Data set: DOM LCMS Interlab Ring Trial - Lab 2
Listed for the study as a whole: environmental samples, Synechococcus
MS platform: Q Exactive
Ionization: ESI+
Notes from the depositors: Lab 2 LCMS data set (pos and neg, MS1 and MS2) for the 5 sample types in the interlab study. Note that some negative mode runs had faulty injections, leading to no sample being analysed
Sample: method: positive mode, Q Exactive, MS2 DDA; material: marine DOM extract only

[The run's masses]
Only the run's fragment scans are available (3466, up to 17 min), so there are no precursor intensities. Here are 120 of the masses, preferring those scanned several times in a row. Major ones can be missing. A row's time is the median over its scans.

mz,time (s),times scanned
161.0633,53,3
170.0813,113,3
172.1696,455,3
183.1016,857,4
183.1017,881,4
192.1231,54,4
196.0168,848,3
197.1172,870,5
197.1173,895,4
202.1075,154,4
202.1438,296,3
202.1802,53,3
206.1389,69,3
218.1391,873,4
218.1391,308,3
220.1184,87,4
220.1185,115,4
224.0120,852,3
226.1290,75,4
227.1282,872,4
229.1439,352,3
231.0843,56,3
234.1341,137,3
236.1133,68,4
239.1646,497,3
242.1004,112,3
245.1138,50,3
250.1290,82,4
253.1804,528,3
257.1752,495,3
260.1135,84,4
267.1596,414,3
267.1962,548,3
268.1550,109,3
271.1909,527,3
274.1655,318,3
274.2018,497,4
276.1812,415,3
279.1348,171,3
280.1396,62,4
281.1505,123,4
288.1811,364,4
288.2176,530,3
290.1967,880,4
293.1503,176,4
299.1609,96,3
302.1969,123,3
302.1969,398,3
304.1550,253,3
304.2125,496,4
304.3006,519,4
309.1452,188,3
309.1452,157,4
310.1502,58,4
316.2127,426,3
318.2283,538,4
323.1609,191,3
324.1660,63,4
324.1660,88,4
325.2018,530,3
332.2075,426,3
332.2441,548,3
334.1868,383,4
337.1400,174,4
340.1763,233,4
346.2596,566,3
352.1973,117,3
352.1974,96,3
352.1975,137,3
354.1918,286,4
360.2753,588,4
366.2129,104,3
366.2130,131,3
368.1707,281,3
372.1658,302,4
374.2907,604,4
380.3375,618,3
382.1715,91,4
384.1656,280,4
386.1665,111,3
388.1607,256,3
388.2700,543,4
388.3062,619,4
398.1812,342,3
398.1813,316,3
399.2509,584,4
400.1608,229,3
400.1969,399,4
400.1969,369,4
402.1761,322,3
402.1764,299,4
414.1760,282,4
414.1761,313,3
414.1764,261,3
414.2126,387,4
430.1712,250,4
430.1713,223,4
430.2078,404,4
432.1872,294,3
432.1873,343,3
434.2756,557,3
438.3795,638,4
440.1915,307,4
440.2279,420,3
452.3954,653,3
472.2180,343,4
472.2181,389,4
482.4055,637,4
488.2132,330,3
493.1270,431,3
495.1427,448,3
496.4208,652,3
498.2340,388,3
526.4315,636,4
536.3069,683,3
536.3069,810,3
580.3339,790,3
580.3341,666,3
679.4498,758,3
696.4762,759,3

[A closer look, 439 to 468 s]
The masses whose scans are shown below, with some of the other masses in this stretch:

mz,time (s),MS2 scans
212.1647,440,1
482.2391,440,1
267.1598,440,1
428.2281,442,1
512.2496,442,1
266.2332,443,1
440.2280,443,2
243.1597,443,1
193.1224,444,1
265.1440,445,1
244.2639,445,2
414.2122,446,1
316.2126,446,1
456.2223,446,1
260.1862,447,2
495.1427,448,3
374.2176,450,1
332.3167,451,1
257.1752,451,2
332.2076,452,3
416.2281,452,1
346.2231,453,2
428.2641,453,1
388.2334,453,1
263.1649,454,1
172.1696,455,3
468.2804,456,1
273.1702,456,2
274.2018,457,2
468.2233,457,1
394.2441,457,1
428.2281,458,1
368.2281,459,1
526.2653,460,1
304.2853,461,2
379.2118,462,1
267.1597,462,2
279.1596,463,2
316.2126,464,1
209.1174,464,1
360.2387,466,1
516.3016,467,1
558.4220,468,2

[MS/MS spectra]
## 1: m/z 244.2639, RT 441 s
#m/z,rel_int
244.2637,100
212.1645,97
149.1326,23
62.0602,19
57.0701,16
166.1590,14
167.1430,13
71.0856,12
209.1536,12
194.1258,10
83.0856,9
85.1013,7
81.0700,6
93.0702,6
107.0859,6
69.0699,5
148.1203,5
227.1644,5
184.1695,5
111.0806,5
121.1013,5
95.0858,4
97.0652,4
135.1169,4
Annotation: Composition C15H34NO+; not identified further. Some main peaks are unassigned, so the spectrum may be mixed.

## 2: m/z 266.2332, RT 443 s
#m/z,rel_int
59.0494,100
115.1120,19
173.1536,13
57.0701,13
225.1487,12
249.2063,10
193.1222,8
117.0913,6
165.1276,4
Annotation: Tentatively Tri(propylene glycol) butyl ether, CCCCOCC(C)OCC(C)OCC(C)O or a related isomer (C13H28O4, [M+NH4]+). (p = 0.55). Likely class: Organooxygen compounds.
Peaks: 57.0701 = C4H9+; 59.0494 = C3H7O+; 115.1120 = C7H15O+; 117.0913 = C6H13O2+; 173.1536 = C10H21O2+; 249.2063 = C13H29O4+ (NH3 lost)
Structure candidates for C13H28O4 [M+NH4]+, most likely first: 0.37 Tri(propylene glycol) butyl ether, CCCCOCC(C)OCC(C)OCC(C)O; 0.14 3-[3-(3-butoxypropoxy)propoxy]propan-1-ol, CCCCOCCCOCCCOCCCO; 0.49 not listed

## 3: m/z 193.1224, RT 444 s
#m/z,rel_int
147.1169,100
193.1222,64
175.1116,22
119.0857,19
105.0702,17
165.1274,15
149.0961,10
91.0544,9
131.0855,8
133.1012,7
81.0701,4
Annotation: Composition C12H17O2+; not identified further. (p = 1.00).
Peaks: 81.0701 = C6H9+; 91.0544 = C7H7+; 105.0702 = C8H9+ (C4H8O2 lost); 119.0857 = C9H11+ (C3H6O2 lost); 131.0855 = C10H11+ (C2H6O2 lost); 133.1012 = C10H13+ (C2H4O2 lost); 147.1169 = C11H15+ (CH2O2 lost); 149.0961 = C10H13O+ (C2H4O lost); 165.1274 = C11H17O+ (CO lost); 175.1116 = C12H15O+ (H2O lost); 193.1222 = precursor

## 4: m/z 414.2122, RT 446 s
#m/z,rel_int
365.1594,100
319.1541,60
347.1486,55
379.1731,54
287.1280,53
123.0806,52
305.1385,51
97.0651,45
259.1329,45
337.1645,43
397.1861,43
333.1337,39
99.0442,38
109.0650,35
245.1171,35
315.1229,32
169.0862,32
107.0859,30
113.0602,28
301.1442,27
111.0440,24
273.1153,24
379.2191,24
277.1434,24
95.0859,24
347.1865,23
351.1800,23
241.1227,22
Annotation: Ion C20H32NO8+, likely [M+NH4]+ of C20H28O8; structure open. (p = 0.93).
Peaks: 95.0859 = C7H11+; 97.0651 = C6H9O+; 99.0442 = C5H7O2+; 107.0859 = C8H11+; 109.0650 = C7H9O+; 111.0440 = C6H7O2+; 113.0602 = C6H9O2+; 169.0862 = C9H13O3+; 277.1434 = C16H21O4+; 287.1280 = C17H19O4+; 301.1442 = C18H21O4+; 305.1385 = C17H21O5+; 315.1229 = C18H19O5+; 319.1541 = C18H23O5+; 333.1337 = C18H21O6+; 337.1645 = C18H25O6+ (C2H7NO2 lost); 347.1486 = C19H23O6+; 351.1800 = C19H27O6+ (CH5NO2 lost); 365.1594 = C19H25O7+; 397.1861 = C20H29O8+ (NH3 lost)

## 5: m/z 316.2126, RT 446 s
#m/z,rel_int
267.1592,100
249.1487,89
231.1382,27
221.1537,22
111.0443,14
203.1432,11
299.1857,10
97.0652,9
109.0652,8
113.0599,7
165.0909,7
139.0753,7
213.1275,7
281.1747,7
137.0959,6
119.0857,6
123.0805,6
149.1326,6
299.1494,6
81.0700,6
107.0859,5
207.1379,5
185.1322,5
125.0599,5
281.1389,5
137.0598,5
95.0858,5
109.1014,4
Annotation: Composition C16H30NO5+; not identified further. (p = 1.00).
Peaks: 81.0700 = C6H9+; 95.0858 = C7H11+; 97.0652 = C6H9O+; 107.0859 = C8H11+; 109.0652 = C7H9O+; 109.1014 = C8H13+; 111.0443 = C6H7O2+; 113.0599 = C6H9O2+; 119.0857 = C9H11+; 125.0599 = C7H9O2+; 137.0598 = C8H9O2+; 139.0753 = C8H11O2+; 149.1326 = C11H17+; 165.0909 = C10H13O2+; 185.1322 = C14H17+; 203.1432 = C14H19O+; 207.1379 = C13H19O2+; 213.1275 = C15H17O+; 221.1537 = C14H21O2+; 231.1382 = C15H19O2+; 249.1487 = C15H21O3+; 267.1592 = C15H23O4+; 281.1747 = C16H25O4+ (H2O + NH3 lost); 299.1857 = C16H27O5+ (NH3 lost)

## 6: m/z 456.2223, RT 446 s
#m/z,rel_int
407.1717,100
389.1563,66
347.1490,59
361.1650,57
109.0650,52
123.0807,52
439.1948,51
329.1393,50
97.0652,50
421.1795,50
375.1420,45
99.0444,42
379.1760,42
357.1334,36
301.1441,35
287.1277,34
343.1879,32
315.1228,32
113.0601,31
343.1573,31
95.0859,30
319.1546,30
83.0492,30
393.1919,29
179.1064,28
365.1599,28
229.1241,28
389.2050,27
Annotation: Composition C22H34NO9+; not identified further. (p = 0.99).
Peaks: 83.0492 = C5H7O+; 95.0859 = C7H11+; 97.0652 = C6H9O+; 99.0444 = C5H7O2+; 109.0650 = C7H9O+; 113.0601 = C6H9O2+; 179.1064 = C11H15O2+; 319.1546 = C18H23O5+; 329.1393 = C19H21O5+; 347.1490 = C19H23O6+; 357.1334 = C20H21O6+; 361.1650 = C20H25O6+; 365.1599 = C19H25O7+ (C3H9NO2 lost); 379.1760 = C20H27O7+ (C2H7NO2 lost); 389.2050 = C18H31NO8+•; 393.1919 = C21H29O7+ (CH5NO2 lost); 407.1717 = C21H27O8+; 439.1948 = C22H31O9+ (NH3 lost)

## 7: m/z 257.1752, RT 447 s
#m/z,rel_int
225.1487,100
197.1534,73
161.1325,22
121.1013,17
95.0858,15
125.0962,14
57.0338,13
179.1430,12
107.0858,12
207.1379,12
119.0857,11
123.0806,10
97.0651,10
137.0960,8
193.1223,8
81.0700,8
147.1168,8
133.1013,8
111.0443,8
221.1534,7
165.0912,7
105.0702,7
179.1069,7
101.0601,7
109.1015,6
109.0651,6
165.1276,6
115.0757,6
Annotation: Ion C14H25O4+, likely [M+H]+ of C14H24O4; structure open. (p = 0.92).
Peaks: 57.0338 = C3H5O+; 81.0700 = C6H9+; 95.0858 = C7H11+; 97.0651 = C6H9O+; 101.0601 = C5H9O2+; 105.0702 = C8H9+; 107.0858 = C8H11+; 109.0651 = C7H9O+; 109.1015 = C8H13+; 111.0443 = C6H7O2+; 115.0757 = C6H11O2+; 119.0857 = C9H11+; 125.0962 = C8H13O+; 133.1013 = C10H13+; 147.1168 = C11H15+; 161.1325 = C12H17+; 165.1276 = C11H17O+ (C3H8O3 lost); 179.1069 = C11H15O2+; 179.1430 = C12H19O+ (C2H6O3 lost); 193.1223 = C12H17O2+; 197.1534 = C12H21O2+ (C2H4O2 lost); 207.1379 = C13H19O2+; 221.1534 = C14H21O2+ (2 H2O lost); 225.1487 = C13H21O3+ (CH4O lost)

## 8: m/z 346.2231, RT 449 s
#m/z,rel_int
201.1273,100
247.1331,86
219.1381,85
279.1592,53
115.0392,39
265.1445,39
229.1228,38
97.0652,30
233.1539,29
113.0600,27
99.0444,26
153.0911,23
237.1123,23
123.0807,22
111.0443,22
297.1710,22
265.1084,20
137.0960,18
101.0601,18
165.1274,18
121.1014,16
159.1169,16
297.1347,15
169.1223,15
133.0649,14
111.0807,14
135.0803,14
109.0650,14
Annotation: Ion C17H32NO6+, likely [M+NH4]+ of C17H28O6; structure open. (p = 0.97).
Peaks: 97.0652 = C6H9O+; 99.0444 = C5H7O2+; 101.0601 = C5H9O2+; 109.0650 = C7H9O+; 111.0443 = C6H7O2+; 111.0807 = C7H11O+; 113.0600 = C6H9O2+; 115.0392 = C5H7O3+; 133.0649 = C9H9O+; 135.0803 = C9H11O+; 153.0911 = C9H13O2+; 159.1169 = C12H15+; 165.1274 = C11H17O+; 169.1223 = C10H17O2+; 201.1273 = C14H17O+; 219.1381 = C14H19O2+; 229.1228 = C15H17O2+; 233.1539 = C15H21O2+; 247.1331 = C15H19O3+; 265.1445 = C15H21O4+; 279.1592 = C16H23O4+

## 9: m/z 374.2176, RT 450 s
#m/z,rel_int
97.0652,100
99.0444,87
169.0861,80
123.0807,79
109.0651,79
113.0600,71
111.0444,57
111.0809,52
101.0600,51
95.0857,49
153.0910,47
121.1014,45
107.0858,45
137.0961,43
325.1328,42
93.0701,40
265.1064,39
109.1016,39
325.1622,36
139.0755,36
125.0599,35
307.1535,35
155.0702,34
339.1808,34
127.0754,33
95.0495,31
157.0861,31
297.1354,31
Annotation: Ion C18H32NO7+, likely [M+NH4]+ of C18H28O7; structure open. (p = 0.70).
Peaks: 93.0701 = C7H9+; 95.0495 = C6H7O+; 95.0857 = C7H11+; 97.0652 = C6H9O+; 99.0444 = C5H7O2+; 101.0600 = C5H9O2+; 107.0858 = C8H11+; 109.0651 = C7H9O+; 109.1016 = C8H13+; 111.0444 = C6H7O2+; 111.0809 = C7H11O+; 113.0600 = C6H9O2+; 125.0599 = C7H9O2+; 127.0754 = C7H11O2+; 139.0755 = C8H11O2+; 153.0910 = C9H13O2+; 155.0702 = C8H11O3+; 157.0861 = C8H13O3+; 169.0861 = C9H13O3+; 307.1535 = C17H23O5+; 339.1808 = C18H27O6+ (H2O + NH3 lost)

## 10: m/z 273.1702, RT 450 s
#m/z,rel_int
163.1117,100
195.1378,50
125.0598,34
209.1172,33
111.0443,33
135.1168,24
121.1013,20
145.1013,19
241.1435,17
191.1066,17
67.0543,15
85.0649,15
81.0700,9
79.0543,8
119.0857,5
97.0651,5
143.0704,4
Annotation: Ion C14H25O5+, likely [M+H]+ of C14H24O5; structure open. (p = 0.97).
Peaks: 67.0543 = C5H7+; 79.0543 = C6H7+; 81.0700 = C6H9+; 85.0649 = C5H9O+; 97.0651 = C6H9O+; 111.0443 = C6H7O2+; 119.0857 = C9H11+; 125.0598 = C7H9O2+; 135.1168 = C10H15+; 143.0704 = C7H11O3+; 145.1013 = C11H13+; 163.1117 = C11H15O+; 191.1066 = C12H15O2+; 195.1378 = C12H19O2+ (C2H6O3 lost); 209.1172 = C12H17O3+; 241.1435 = C13H21O4+ (CH4O lost)

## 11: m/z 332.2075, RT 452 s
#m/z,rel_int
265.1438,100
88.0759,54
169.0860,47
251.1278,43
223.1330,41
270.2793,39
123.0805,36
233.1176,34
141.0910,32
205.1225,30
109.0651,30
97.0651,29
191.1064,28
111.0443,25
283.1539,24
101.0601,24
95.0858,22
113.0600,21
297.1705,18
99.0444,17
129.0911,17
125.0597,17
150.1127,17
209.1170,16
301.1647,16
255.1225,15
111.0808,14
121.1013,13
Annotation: Composition C16H30NO6+; not identified further. (p = 0.97).
Peaks: 95.0858 = C7H11+; 97.0651 = C6H9O+; 99.0444 = C5H7O2+; 101.0601 = C5H9O2+; 109.0651 = C7H9O+; 111.0443 = C6H7O2+; 111.0808 = C7H11O+; 113.0600 = C6H9O2+; 125.0597 = C7H9O2+; 129.0911 = C7H13O2+; 141.0910 = C8H13O2+; 150.1127 = C6H16NO3+; 169.0860 = C9H13O3+; 205.1225 = C13H17O2+; 223.1330 = C13H19O3+; 233.1176 = C14H17O3+; 251.1278 = C14H19O4+; 255.1225 = C13H19O5+; 265.1438 = C15H21O4+; 283.1539 = C15H23O5+; 297.1705 = C16H25O5+ (H2O + NH3 lost); 301.1647 = C15H25O6+ (CH5N lost)

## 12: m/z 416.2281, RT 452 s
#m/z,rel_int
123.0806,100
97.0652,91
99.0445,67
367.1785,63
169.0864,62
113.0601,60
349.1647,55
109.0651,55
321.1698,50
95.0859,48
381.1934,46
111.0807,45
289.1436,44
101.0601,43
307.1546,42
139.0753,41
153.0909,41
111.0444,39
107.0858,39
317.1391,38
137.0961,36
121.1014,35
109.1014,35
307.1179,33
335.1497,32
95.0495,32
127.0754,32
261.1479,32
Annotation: Ion C20H34NO8+, likely [M+NH4]+ of C20H30O8; structure open. (p = 0.93).
Peaks: 95.0495 = C6H7O+; 95.0859 = C7H11+; 97.0652 = C6H9O+; 99.0445 = C5H7O2+; 101.0601 = C5H9O2+; 107.0858 = C8H11+; 109.0651 = C7H9O+; 109.1014 = C8H13+; 111.0444 = C6H7O2+; 111.0807 = C7H11O+; 113.0601 = C6H9O2+; 127.0754 = C7H11O2+; 139.0753 = C8H11O2+; 153.0909 = C9H13O2+; 169.0864 = C9H13O3+; 289.1436 = C17H21O4+; 307.1546 = C17H23O5+; 317.1391 = C18H21O5+; 321.1698 = C18H25O5+; 335.1497 = C18H23O6+; 349.1647 = C19H25O6+

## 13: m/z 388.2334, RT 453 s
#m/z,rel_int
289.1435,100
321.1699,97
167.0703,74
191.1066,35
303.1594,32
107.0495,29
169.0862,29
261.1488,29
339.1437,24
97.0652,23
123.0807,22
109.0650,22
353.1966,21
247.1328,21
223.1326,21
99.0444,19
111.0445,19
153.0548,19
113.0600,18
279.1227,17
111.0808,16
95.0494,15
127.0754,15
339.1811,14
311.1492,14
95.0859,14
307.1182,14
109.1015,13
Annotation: Ion C19H34NO7+, likely [M+NH4]+ of C19H30O7; structure open. (p = 0.96).
Peaks: 95.0494 = C6H7O+; 95.0859 = C7H11+; 97.0652 = C6H9O+; 99.0444 = C5H7O2+; 107.0495 = C7H7O+; 109.0650 = C7H9O+; 109.1015 = C8H13+; 111.0445 = C6H7O2+; 111.0808 = C7H11O+; 113.0600 = C6H9O2+; 127.0754 = C7H11O2+; 153.0548 = C8H9O3+; 167.0703 = C9H11O3+; 169.0862 = C9H13O3+; 191.1066 = C12H15O2+; 223.1326 = C13H19O3+; 261.1488 = C16H21O3+; 289.1435 = C17H21O4+; 303.1594 = C18H23O4+; 311.1492 = C16H23O6+; 321.1699 = C18H25O5+; 339.1811 = C18H27O6+; 353.1966 = C19H29O6+ (H2O + NH3 lost)

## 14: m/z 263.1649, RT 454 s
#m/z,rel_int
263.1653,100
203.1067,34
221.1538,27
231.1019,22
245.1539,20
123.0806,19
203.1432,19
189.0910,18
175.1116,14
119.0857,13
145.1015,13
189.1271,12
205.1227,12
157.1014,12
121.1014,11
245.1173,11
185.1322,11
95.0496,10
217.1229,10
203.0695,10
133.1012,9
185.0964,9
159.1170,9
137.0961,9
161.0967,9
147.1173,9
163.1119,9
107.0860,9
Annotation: Composition C16H23O3+; not identified further. (p = 1.00).
Peaks: 95.0496 = C6H7O+; 107.0860 = C8H11+; 119.0857 = C9H11+; 133.1012 = C10H13+; 145.1015 = C11H13+; 147.1173 = C11H15+; 157.1014 = C12H13+; 159.1170 = C12H15+; 161.0967 = C11H13O+; 163.1119 = C11H15O+; 175.1116 = C12H15O+ (C4H8O2 lost); 185.0964 = C13H13O+; 185.1322 = C14H17+ (C2H6O3 lost); 189.0910 = C12H13O2+ (C4H10O lost); 189.1271 = C13H17O+ (C3H6O2 lost); 203.1067 = C13H15O2+ (C3H8O lost); 203.1432 = C14H19O+ (C2H4O2 lost); 205.1227 = C13H17O2+ (C3H6O lost); 217.1229 = C14H17O2+ (C2H6O lost); 221.1538 = C14H21O2+ (C2H2O lost); 245.1539 = C16H21O2+ (H2O lost); 263.1653 = precursor

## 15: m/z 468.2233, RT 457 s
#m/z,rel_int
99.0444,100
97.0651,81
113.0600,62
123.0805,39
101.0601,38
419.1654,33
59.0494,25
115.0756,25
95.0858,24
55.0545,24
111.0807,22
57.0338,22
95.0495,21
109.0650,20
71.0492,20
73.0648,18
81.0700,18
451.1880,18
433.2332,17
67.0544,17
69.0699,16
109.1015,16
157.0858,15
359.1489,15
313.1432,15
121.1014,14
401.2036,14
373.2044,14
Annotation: Tentative composition C23H34NO9+. Another ion of the same compound would help confirm this. (p = 0.61).
Peaks: 55.0545 = C4H7+; 57.0338 = C3H5O+; 59.0494 = C3H7O+; 67.0544 = C5H7+; 69.0699 = C5H9+; 71.0492 = C4H7O+; 73.0648 = C4H9O+; 81.0700 = C6H9+; 95.0495 = C6H7O+; 95.0858 = C7H11+; 97.0651 = C6H9O+; 99.0444 = C5H7O2+; 101.0601 = C5H9O2+; 109.0650 = C7H9O+; 109.1015 = C8H13+; 111.0807 = C7H11O+; 113.0600 = C6H9O2+; 115.0756 = C6H11O2+; 157.0858 = C8H13O3+; 359.1489 = C20H23O6+; 401.2036 = C19H31NO8+•

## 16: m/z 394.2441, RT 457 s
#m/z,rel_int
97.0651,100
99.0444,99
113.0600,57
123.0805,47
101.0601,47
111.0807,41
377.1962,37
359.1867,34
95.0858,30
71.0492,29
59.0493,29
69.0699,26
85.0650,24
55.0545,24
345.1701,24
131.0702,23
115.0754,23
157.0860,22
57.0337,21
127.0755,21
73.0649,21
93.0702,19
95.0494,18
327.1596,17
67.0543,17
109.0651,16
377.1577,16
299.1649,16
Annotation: Ion C18H36NO8+, likely [M+NH4]+ of C18H32O8; structure open. (p = 0.92).
Peaks: 55.0545 = C4H7+; 57.0337 = C3H5O+; 59.0493 = C3H7O+; 67.0543 = C5H7+; 69.0699 = C5H9+; 71.0492 = C4H7O+; 73.0649 = C4H9O+; 85.0650 = C5H9O+; 93.0702 = C7H9+; 95.0494 = C6H7O+; 95.0858 = C7H11+; 97.0651 = C6H9O+; 99.0444 = C5H7O2+; 101.0601 = C5H9O2+; 109.0651 = C7H9O+; 111.0807 = C7H11O+; 113.0600 = C6H9O2+; 115.0754 = C6H11O2+; 127.0755 = C7H11O2+; 131.0702 = C6H11O3+; 157.0860 = C8H13O3+

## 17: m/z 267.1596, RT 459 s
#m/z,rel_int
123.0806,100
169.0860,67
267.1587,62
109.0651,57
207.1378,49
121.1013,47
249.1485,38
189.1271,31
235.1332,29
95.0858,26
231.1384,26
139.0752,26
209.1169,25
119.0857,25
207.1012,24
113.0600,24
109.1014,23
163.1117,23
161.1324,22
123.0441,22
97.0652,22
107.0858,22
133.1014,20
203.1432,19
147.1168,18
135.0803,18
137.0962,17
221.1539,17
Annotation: Composition C15H23O4+; not identified further. (p = 0.99).
Peaks: 95.0858 = C7H11+; 97.0652 = C6H9O+; 107.0858 = C8H11+; 109.0651 = C7H9O+; 109.1014 = C8H13+; 113.0600 = C6H9O2+; 119.0857 = C9H11+; 123.0441 = C7H7O2+; 133.1014 = C10H13+; 135.0803 = C9H11O+; 139.0752 = C8H11O2+; 147.1168 = C11H15+; 161.1324 = C12H17+; 163.1117 = C11H15O+; 169.0860 = C9H13O3+ (C6H10O lost); 189.1271 = C13H17O+ (C2H6O3 lost); 203.1432 = C14H19O+ (CH2O2 + H2O lost); 207.1012 = C12H15O3+ (C3H8O lost); 207.1378 = C13H19O2+ (C2H4O2 lost); 209.1169 = C12H17O3+ (C3H6O lost); 221.1539 = C14H21O2+ (CH2O2 lost); 231.1384 = C15H19O2+ (2 H2O lost); 235.1332 = C14H19O3+ (CH4O lost); 249.1485 = C15H21O3+ (H2O lost); 267.1587 = precursor

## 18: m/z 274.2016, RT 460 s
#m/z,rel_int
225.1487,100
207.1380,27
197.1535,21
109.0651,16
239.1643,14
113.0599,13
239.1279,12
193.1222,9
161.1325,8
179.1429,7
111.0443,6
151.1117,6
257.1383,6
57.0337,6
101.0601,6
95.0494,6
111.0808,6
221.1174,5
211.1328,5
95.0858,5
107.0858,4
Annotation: Composition C14H28NO4+; not identified further. (p = 1.00).
Peaks: 57.0337 = C3H5O+; 95.0494 = C6H7O+; 95.0858 = C7H11+; 101.0601 = C5H9O2+; 107.0858 = C8H11+; 109.0651 = C7H9O+; 111.0443 = C6H7O2+; 111.0808 = C7H11O+; 113.0599 = C6H9O2+; 161.1325 = C12H17+; 179.1429 = C12H19O+; 193.1222 = C12H17O2+; 197.1535 = C12H21O2+ (C2H7NO2 lost); 207.1380 = C13H19O2+; 211.1328 = C12H19O3+; 225.1487 = C13H21O3+; 239.1643 = C14H23O3+ (H2O + NH3 lost)

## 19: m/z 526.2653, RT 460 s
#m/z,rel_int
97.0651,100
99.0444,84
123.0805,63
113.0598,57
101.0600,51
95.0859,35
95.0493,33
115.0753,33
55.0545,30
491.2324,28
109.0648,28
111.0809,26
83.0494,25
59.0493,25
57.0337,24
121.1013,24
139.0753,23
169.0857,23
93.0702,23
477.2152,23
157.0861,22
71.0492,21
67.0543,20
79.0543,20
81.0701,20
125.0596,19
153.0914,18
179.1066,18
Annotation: Tentative composition C26H40NO10+. (p = 0.65).
Peaks: 55.0545 = C4H7+; 57.0337 = C3H5O+; 59.0493 = C3H7O+; 67.0543 = C5H7+; 71.0492 = C4H7O+; 79.0543 = C6H7+; 81.0701 = C6H9+; 83.0494 = C5H7O+; 93.0702 = C7H9+; 95.0493 = C6H7O+; 95.0859 = C7H11+; 97.0651 = C6H9O+; 99.0444 = C5H7O2+; 101.0600 = C5H9O2+; 109.0648 = C7H9O+; 111.0809 = C7H11O+; 113.0598 = C6H9O2+; 115.0753 = C6H11O2+; 125.0596 = C7H9O2+; 139.0753 = C8H11O2+; 153.0914 = C9H13O2+; 157.0861 = C8H13O3+; 169.0857 = C9H13O3+; 179.1066 = C11H15O2+

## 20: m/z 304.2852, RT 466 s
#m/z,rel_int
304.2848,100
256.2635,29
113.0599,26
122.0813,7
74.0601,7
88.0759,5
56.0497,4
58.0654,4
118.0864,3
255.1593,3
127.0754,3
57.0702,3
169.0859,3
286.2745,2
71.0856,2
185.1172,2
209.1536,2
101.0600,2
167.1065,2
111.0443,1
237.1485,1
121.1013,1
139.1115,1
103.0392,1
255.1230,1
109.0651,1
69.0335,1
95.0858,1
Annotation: Composition C17H38NO3+; not identified further. (p = 0.99). Likely class: Organonitrogen compounds.
Peaks: 56.0497 = C3H6N+; 57.0702 = C4H9+; 58.0654 = C3H8N+; 69.0335 = C4H5O+; 71.0856 = C5H11+; 74.0601 = C3H8NO+; 88.0759 = C4H10NO+; 95.0858 = C7H11+; 101.0600 = C5H9O2+; 103.0392 = C4H7O3+; 109.0651 = C7H9O+; 113.0599 = C6H9O2+; 118.0864 = C5H12NO2+; 122.0813 = C4H12NO3+; 127.0754 = C7H11O2+; 139.1115 = C9H15O+; 256.2635 = C16H34NO+ (CH4O2 lost); 286.2745 = C17H36NO2+ (H2O lost); 304.2848 = precursor

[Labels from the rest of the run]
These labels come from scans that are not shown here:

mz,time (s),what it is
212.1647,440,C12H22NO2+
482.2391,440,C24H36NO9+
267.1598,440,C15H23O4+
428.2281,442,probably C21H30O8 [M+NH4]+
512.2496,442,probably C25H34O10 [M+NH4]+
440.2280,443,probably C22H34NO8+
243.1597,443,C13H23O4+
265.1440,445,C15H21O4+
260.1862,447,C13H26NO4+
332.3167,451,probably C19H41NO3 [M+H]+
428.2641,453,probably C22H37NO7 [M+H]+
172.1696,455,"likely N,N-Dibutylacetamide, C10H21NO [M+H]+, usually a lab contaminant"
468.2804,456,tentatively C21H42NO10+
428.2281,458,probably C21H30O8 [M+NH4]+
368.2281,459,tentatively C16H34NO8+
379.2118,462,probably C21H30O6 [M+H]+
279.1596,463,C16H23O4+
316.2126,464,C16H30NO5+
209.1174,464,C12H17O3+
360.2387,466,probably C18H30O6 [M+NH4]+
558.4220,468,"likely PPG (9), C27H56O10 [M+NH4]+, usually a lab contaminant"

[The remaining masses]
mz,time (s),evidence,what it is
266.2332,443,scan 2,"tentatively Tri(propylene glycol) butyl ether or an isomer, C13H28O4 [M+NH4]+, usually a lab contaminant"
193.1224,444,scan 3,C12H17O2+
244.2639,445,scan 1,probably C15H34NO+ (the spectrum may be mixed)
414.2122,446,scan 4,probably C20H28O8 [M+NH4]+
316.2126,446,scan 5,C16H30NO5+
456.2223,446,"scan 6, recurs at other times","C22H34NO9+ (perhaps background, or a peak's tail)"
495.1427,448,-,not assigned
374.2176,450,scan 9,probably C18H28O7 [M+NH4]+
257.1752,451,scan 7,probably C14H24O4 [M+H]+
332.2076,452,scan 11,C16H30NO6+
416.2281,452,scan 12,probably C20H30O8 [M+NH4]+
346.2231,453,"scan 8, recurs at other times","probably C17H28O6 [M+NH4]+ (perhaps background, or a peak's tail)"
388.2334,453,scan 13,probably C19H30O7 [M+NH4]+
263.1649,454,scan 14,C16H23O3+
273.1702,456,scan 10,probably C14H24O5 [M+H]+
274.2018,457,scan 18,C14H28NO4+
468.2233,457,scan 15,tentatively C23H34NO9+
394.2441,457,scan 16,probably C18H32O8 [M+NH4]+
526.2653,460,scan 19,tentatively C26H40NO10+
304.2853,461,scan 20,C17H38NO3+
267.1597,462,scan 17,C15H23O4+
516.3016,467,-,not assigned